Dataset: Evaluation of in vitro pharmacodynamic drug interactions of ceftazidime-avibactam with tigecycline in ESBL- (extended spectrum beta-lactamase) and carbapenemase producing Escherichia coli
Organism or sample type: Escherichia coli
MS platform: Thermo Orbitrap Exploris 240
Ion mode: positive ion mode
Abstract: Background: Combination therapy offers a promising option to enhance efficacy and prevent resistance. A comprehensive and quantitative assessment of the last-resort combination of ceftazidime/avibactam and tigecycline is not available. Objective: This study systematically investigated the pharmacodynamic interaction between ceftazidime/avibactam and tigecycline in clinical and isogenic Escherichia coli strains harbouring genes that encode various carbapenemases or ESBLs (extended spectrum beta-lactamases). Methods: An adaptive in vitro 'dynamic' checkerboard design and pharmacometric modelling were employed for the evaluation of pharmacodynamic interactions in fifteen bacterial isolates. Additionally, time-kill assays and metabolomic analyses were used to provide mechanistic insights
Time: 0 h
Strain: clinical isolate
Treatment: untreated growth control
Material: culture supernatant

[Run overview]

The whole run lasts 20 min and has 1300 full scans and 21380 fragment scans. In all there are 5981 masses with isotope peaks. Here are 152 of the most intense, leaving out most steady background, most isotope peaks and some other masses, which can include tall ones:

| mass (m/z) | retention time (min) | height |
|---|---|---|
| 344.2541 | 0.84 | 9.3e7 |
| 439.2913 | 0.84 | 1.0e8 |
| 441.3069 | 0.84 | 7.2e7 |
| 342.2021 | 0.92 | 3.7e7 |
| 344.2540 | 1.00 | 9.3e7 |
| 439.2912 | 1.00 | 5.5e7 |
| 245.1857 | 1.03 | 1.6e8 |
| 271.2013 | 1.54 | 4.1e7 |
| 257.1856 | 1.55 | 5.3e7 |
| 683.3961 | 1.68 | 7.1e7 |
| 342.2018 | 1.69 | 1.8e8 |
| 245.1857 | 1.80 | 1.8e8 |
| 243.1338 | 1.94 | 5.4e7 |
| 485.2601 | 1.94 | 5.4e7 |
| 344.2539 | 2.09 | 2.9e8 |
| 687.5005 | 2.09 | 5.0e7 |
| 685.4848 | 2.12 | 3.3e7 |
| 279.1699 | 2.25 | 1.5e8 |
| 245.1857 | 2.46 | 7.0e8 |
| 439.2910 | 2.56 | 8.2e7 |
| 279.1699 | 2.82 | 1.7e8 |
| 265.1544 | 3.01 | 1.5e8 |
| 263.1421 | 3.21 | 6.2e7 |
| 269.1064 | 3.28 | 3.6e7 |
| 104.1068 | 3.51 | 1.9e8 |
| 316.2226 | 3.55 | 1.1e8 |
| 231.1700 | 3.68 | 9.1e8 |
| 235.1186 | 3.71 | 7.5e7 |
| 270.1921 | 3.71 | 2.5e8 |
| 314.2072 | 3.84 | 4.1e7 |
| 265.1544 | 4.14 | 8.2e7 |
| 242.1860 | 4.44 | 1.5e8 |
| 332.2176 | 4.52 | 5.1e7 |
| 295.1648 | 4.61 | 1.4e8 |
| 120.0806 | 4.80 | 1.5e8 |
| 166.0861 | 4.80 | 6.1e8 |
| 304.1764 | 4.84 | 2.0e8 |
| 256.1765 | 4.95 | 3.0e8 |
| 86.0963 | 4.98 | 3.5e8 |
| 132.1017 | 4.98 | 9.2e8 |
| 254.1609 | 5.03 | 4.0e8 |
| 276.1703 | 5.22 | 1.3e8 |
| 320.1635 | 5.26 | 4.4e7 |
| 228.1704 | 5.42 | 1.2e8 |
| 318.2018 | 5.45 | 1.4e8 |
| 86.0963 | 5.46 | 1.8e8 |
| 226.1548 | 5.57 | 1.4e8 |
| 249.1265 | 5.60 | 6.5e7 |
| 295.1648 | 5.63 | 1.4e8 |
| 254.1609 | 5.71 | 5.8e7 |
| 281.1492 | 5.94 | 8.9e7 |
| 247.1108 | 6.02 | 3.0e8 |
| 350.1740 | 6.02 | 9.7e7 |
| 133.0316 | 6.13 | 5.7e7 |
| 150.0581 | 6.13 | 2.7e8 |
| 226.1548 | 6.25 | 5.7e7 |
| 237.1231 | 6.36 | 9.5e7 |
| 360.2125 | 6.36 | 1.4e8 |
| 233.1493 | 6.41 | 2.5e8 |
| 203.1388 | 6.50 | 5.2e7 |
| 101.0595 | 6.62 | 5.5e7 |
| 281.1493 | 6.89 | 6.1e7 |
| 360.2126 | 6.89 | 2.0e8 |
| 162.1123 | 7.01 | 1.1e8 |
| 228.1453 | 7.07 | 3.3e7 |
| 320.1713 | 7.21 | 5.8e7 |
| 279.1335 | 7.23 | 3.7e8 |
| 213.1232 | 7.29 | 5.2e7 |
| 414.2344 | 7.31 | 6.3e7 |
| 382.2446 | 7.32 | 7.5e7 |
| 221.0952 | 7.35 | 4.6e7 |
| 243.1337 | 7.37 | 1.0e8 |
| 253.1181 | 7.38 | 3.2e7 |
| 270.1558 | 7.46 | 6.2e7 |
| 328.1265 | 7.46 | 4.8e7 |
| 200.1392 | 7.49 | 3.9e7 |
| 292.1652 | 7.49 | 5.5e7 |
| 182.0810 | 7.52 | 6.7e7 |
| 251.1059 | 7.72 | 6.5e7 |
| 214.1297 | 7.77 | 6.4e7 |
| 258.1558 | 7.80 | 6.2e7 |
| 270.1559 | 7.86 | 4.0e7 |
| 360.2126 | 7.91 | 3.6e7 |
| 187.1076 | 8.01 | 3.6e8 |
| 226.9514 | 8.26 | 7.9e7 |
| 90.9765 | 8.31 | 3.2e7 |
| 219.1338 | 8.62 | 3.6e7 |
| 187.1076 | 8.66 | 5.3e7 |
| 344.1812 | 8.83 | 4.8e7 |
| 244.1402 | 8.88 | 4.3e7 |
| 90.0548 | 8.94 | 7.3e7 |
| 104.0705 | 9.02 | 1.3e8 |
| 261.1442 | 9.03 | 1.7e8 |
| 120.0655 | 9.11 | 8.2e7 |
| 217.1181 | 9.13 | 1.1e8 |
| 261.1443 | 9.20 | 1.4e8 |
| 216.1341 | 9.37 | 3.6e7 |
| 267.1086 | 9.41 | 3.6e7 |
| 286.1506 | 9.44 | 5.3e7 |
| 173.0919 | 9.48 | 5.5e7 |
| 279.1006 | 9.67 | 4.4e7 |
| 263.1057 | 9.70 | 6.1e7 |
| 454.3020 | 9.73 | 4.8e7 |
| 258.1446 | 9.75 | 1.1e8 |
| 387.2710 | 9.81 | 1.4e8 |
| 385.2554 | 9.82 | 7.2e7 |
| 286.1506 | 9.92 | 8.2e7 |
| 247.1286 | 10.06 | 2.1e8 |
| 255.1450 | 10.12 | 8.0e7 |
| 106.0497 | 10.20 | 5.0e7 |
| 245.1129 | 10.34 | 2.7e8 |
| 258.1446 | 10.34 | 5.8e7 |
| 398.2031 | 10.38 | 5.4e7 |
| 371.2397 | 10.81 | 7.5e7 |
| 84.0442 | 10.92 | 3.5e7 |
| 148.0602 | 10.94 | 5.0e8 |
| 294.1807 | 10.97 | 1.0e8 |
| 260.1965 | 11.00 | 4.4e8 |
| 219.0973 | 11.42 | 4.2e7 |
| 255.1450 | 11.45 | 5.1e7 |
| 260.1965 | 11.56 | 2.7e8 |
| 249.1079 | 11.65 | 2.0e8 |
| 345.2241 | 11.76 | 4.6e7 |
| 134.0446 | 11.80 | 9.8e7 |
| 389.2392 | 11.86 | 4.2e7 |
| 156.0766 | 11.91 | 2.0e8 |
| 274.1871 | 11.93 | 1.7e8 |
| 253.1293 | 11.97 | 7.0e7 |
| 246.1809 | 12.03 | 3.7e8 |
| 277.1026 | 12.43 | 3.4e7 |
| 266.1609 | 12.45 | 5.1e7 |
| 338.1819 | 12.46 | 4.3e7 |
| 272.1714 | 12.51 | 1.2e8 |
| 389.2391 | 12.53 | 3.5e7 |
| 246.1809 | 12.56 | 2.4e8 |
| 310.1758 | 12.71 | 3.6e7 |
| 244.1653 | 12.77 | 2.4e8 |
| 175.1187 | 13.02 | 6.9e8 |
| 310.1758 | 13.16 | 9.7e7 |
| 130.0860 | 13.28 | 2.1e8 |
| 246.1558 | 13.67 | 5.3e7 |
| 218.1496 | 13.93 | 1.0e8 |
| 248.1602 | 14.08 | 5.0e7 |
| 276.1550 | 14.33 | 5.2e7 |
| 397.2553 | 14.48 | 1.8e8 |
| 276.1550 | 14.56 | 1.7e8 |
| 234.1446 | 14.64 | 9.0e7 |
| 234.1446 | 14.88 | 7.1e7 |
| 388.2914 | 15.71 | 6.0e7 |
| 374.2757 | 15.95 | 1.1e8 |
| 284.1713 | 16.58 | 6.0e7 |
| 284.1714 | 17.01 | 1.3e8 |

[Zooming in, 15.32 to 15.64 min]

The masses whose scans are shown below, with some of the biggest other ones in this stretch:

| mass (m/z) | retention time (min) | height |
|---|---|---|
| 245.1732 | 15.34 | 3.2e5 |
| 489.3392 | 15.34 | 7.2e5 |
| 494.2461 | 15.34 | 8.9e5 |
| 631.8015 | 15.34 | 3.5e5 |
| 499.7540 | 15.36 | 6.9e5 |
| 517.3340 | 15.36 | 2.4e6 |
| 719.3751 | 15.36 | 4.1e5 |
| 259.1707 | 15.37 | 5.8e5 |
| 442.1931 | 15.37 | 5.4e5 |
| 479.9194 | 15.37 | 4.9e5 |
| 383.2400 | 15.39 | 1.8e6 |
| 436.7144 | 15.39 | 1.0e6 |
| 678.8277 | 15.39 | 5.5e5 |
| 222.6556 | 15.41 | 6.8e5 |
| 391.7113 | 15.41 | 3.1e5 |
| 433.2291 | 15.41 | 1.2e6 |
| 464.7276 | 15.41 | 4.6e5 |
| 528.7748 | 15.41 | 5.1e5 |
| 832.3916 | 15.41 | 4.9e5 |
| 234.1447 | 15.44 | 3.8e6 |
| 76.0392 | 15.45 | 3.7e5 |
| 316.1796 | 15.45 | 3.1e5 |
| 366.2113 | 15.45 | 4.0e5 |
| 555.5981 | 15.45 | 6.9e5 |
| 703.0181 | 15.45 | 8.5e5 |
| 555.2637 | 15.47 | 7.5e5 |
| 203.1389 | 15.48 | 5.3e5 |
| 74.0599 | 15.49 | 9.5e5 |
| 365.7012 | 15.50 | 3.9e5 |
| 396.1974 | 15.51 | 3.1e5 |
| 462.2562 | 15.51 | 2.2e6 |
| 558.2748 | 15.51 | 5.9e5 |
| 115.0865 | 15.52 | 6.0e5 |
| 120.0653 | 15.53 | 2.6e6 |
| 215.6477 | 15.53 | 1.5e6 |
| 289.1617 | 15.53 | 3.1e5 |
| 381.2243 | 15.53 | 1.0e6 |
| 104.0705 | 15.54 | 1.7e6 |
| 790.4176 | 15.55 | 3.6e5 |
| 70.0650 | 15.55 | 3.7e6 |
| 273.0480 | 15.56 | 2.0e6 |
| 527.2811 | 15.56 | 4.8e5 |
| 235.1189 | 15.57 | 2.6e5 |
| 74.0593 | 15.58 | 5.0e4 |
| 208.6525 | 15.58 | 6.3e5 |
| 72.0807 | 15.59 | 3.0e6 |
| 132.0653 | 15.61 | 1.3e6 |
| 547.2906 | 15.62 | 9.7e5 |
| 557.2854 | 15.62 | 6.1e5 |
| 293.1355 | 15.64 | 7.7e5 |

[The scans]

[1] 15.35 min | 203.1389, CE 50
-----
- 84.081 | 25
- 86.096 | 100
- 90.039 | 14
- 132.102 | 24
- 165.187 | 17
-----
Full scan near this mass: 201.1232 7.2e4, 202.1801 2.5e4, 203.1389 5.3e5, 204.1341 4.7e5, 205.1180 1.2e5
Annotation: Ion C9H19N2O3+, likely [M+H]+ of C9H18N2O3; structure open.
Peaks: 84.081 C5H10N+; 86.096 C5H12N+; 132.102 C6H14NO2+ (loss of C3H5NO)

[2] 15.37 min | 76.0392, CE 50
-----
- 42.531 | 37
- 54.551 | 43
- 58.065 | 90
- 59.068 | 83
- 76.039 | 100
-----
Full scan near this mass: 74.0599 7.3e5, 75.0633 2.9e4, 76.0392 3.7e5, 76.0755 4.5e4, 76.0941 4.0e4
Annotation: Tentative composition C2H6NO2+. Much of the strong signal is not assigned to this ion.

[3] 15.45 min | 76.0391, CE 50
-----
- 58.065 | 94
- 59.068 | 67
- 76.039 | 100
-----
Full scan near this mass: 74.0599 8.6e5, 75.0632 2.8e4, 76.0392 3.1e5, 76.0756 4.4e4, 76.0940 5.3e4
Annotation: Tentative composition C2H6NO2+.

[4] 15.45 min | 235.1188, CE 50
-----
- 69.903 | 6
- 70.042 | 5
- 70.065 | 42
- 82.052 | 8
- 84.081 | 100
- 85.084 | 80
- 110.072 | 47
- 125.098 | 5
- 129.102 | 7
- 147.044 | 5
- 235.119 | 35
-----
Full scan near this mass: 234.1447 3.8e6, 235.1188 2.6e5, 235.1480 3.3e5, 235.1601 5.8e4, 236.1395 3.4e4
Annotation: Likely Cyclo(his-pro), O=C1C(Cc2cnc[nH]2)N=C(O)C2CCCN12 (C11H14N4O2, [M+H]+). Class: Carboxylic acids and derivatives. The spectrum may be mixed.
Peaks: 70.065 C4H8N+ pyrrolinium (proline/pyrrolidine immonium); 84.081 C5H10N+; 110.072 C5H8N3+ histidine immonium; 147.044 C9H7O2+ (loss of C2H8N4); 235.119 C11H15N4O2+ (precursor)
Ranked candidates for C11H14N4O2 [M+H]+: Cyclo(his-pro), O=C1C(Cc2cnc[nH]2)N=C(O)C2CCCN12, p=0.87; not listed, p=0.13

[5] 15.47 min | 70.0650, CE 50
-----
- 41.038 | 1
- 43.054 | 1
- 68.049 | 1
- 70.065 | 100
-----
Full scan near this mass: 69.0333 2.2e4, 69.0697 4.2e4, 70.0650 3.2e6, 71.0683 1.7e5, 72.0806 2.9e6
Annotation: The ion is C4H8N+.
Peaks: 41.038 C3H5+ (loss of CH3N); 43.054 C3H7+ (loss of HCN); 70.065 C4H8N+ (precursor)

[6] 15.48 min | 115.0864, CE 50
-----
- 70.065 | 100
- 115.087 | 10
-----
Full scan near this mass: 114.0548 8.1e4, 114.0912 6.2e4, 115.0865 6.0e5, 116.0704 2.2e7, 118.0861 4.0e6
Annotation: Ion C5H11N2O+, likely [M+H]+ of C5H10N2O; structure open. A better scan would help confirm this.
Peaks: 70.065 C4H8N+ (loss of CH3NO); 115.087 C5H11N2O+ (precursor)
Ranked candidates for C5H10N2O [M+H]+: prolinamide, NC(=O)C1CCCN1, p=0.29; not listed, p=0.71

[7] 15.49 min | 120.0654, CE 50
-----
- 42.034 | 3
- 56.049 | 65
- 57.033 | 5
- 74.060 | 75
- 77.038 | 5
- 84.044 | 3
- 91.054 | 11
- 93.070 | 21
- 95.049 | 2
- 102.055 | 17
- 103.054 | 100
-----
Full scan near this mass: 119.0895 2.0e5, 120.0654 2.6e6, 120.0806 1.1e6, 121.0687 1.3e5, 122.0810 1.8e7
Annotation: The ion is C4H10NO3+.
Peaks: 56.049 C3H6N+ (loss of CH2O2 + H2O); 57.033 C3H5O+ (loss of CH5NO2); 74.060 C3H8NO+ (loss of CH2O2); 102.055 C4H8NO2+ (loss of H2O)

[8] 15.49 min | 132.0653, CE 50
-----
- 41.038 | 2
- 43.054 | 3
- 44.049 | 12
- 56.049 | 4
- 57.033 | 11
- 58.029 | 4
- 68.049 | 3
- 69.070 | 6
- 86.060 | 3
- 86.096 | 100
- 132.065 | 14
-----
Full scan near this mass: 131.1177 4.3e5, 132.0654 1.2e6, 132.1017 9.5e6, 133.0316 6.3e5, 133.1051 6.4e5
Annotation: The ion is C5H10NO3+. Much of the strong signal is not assigned to this ion. The spectrum may be mixed.

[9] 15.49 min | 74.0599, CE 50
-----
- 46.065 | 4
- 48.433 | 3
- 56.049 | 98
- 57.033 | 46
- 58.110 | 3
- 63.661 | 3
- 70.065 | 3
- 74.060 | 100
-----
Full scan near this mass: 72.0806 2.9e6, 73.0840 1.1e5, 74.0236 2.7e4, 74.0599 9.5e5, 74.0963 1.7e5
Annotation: Ion C3H8NO+, likely [M+H]+ of C3H7NO; structure open.
Peaks: 56.049 C3H6N+ (loss of H2O); 57.033 C3H5O+ (loss of NH3); 74.060 C3H8NO+ (precursor)
Ranked candidates for C3H7NO [M+H]+: Aminoacetone, CC(=O)CN, p=0.46; not listed, p=0.54

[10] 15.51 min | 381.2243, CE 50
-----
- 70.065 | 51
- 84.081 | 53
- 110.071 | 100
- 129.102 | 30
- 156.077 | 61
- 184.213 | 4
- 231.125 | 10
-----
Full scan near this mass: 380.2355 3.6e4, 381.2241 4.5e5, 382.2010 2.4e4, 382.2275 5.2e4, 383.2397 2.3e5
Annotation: [M+H]+ of C17H28N6O4; a weak lead is NCCCCC(NC(=O)C1CCCN1)C(=O)NC(Cc1cnc[nH]1)C(=O)O or something close to it.
Peaks: 70.065 C4H8N+; 84.081 C5H10N+; 110.071 C5H8N3+; 129.102 C6H13N2O+; 156.077 C6H10N3O2+; 231.125 C12H15N4O+

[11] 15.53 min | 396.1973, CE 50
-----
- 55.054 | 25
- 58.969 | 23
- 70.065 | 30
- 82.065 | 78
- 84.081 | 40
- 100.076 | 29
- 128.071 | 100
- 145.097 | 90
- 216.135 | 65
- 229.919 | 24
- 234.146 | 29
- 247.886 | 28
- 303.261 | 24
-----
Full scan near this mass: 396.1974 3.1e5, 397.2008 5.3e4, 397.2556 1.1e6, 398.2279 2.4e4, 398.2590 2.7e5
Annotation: Ion C15H30N3O9+, likely [M+H]+ of C15H29N3O9; structure open. A better scan would help confirm this.
Peaks: 55.054 C4H7+; 70.065 C4H8N+; 82.065 C5H8N+; 84.081 C5H10N+; 100.076 C5H10NO+; 128.071 C6H10NO2+; 145.097 C6H13N2O2+; 216.135 C9H18N3O3+

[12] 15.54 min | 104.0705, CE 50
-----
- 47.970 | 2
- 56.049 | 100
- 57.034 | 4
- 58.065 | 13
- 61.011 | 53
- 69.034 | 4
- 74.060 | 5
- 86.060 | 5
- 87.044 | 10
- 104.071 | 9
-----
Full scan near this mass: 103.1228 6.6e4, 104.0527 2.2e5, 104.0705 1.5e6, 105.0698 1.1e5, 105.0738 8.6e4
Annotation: Ion C4H10NO2+, likely [M+H]+ of C4H9NO2; structure open.
Peaks: 56.049 C3H6N+ (loss of CH4O2); 58.065 C3H8N+ (loss of CH2O2); 69.034 C4H5O+ (loss of H2O + NH3); 74.060 C3H8NO+ (loss of CH2O); 86.060 C4H8NO+ (loss of H2O); 87.044 C4H7O2+ (loss of NH3); 104.071 C4H10NO2+ (precursor)
Ranked candidates for C4H9NO2 [M+H]+: (3-aminooxetan-3-yl)methanol, NC1(CO)COC1, p=0.11; not listed, p=0.89

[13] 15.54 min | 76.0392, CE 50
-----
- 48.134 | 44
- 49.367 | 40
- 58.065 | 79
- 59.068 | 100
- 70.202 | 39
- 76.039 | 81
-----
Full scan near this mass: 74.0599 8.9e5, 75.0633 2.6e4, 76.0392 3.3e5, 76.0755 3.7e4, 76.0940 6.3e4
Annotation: Tentative composition C2H6NO2+. Much of the strong signal is not assigned to this ion.

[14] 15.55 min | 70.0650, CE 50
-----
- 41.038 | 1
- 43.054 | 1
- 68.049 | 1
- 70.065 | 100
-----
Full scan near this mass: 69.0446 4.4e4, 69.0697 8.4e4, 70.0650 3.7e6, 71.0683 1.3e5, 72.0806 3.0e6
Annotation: The ion is C4H8N+.
Peaks: 41.038 C3H5+ (loss of CH3N); 43.054 C3H7+ (loss of HCN); 70.065 C4H8N+ (precursor)

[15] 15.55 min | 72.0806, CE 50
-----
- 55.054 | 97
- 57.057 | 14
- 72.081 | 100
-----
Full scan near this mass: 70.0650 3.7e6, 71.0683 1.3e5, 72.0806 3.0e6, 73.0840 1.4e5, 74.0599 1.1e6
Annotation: The ion is C4H10N+. Possibly formed in the source.
Peaks: 55.054 C4H7+ (loss of NH3); 72.081 C4H10N+ (precursor)

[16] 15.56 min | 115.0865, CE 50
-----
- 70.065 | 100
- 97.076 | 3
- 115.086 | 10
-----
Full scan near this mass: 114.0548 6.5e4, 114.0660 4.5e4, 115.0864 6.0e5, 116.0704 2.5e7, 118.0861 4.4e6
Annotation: The ion is C5H11N2O+. Class: Carboxylic acids and derivatives.
Peaks: 70.065 C4H8N+ (loss of CH3NO); 115.086 C5H11N2O+ (precursor)

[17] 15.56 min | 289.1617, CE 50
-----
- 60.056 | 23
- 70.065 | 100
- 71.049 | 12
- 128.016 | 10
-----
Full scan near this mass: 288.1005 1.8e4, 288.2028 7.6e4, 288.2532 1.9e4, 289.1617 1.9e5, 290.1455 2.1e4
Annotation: Ion C10H21N6O4+, likely [M+H]+ of C10H20N6O4; structure open. Class: Carboxylic acids and derivatives. A better scan would help confirm this.
Peaks: 70.065 C4H8N+; 71.049 C4H7O+

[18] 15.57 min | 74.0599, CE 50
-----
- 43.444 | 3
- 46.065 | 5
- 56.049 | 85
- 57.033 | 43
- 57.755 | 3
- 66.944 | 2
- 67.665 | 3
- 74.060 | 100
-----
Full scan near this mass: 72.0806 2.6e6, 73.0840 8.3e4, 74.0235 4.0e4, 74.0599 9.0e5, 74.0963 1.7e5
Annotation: Ion C3H8NO+, likely [M+H]+ of C3H7NO; structure open.
Peaks: 46.065 C2H8N+ (loss of CO); 56.049 C3H6N+ (loss of H2O); 57.033 C3H5O+ (loss of NH3); 74.060 C3H8NO+ (precursor)
Ranked candidates for C3H7NO [M+H]+: Aminoacetone, CC(=O)CN, p=0.39; Propanamide, CCC(N)=O, p=0.09; 2-aminoprop-2-en-1-ol, C=C(N)CO, p=0.03; not listed, p=0.49

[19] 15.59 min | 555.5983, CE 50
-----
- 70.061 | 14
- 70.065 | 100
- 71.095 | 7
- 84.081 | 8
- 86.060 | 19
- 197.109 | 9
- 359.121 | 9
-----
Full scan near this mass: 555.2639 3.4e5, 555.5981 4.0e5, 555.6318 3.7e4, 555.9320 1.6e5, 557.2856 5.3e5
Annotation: Low-mass fragments fit 86.060 C4H8NO+, 84.081 C5H10N+, 70.065 C4H8N+. Commonly read as 70.065 (proline immonium), though other structures fit. The spectrum may be mixed.

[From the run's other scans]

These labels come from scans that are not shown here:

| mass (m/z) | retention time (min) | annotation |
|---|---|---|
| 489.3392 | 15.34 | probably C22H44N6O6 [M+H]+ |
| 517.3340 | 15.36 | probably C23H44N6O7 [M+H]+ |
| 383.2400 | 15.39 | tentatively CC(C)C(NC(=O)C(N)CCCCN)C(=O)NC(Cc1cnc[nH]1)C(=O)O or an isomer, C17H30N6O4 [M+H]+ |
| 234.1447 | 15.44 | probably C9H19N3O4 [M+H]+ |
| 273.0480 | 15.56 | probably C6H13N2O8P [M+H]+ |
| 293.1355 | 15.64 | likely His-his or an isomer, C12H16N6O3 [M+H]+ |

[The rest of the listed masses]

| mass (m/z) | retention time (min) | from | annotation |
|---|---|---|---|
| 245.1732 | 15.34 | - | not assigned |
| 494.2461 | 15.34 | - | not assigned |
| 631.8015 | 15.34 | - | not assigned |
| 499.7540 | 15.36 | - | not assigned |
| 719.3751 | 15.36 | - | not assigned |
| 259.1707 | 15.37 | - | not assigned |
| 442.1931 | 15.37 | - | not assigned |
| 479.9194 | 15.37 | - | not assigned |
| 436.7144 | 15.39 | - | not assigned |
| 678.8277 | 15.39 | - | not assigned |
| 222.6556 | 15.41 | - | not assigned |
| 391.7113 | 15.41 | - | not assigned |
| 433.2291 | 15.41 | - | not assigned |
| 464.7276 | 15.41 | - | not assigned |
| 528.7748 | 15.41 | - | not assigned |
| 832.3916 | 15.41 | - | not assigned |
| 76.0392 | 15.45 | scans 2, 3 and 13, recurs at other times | tentatively C2H6NO2+ (the spectrum may be mixed) (perhaps background, or a peak's tail) |
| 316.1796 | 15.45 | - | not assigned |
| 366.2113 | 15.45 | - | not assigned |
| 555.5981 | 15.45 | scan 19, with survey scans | probably an isotope peak of 555.2637 |
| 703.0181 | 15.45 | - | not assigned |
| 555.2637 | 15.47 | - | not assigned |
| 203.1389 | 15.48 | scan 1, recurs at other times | probably C9H18N2O3 [M+H]+ (perhaps background, or a peak's tail) |
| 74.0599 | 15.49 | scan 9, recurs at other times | probably C3H7NO [M+H]+ (perhaps background, or a peak's tail) |
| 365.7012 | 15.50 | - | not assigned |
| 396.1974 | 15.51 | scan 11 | probably C15H29N3O9 [M+H]+ |
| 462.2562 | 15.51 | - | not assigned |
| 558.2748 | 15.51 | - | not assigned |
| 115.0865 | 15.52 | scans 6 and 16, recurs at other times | probably C5H10N2O [M+H]+ (perhaps background, or a peak's tail) |
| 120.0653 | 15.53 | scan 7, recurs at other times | C4H10NO3+ (perhaps background, or a peak's tail) |
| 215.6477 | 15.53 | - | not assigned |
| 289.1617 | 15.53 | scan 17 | probably C10H20N6O4 [M+H]+ |
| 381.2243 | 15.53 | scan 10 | tentatively NCCCCC(NC(=O)C1CCCN1)C(=O)NC(Cc1cnc[nH]1)C(=O)O or an isomer, C17H28N6O4 [M+H]+ |
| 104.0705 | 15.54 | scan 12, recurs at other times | probably C4H9NO2 [M+H]+ (perhaps background, or a peak's tail) |
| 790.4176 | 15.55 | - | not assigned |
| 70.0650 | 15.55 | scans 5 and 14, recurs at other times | C4H8N+ (perhaps background, or a peak's tail) |
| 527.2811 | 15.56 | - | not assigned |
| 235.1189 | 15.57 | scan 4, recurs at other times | likely Cyclo(his-pro), C11H14N4O2 [M+H]+ (the spectrum may be mixed) (perhaps background, or a peak's tail) |
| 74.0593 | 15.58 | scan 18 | probably C3H7NO [M+H]+ |
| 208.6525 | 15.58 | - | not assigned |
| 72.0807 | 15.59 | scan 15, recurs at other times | C4H10N+ (perhaps background, or a peak's tail) |
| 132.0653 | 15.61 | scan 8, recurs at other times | probably C5H10NO3+ (the spectrum may be mixed) (perhaps background, or a peak's tail) |
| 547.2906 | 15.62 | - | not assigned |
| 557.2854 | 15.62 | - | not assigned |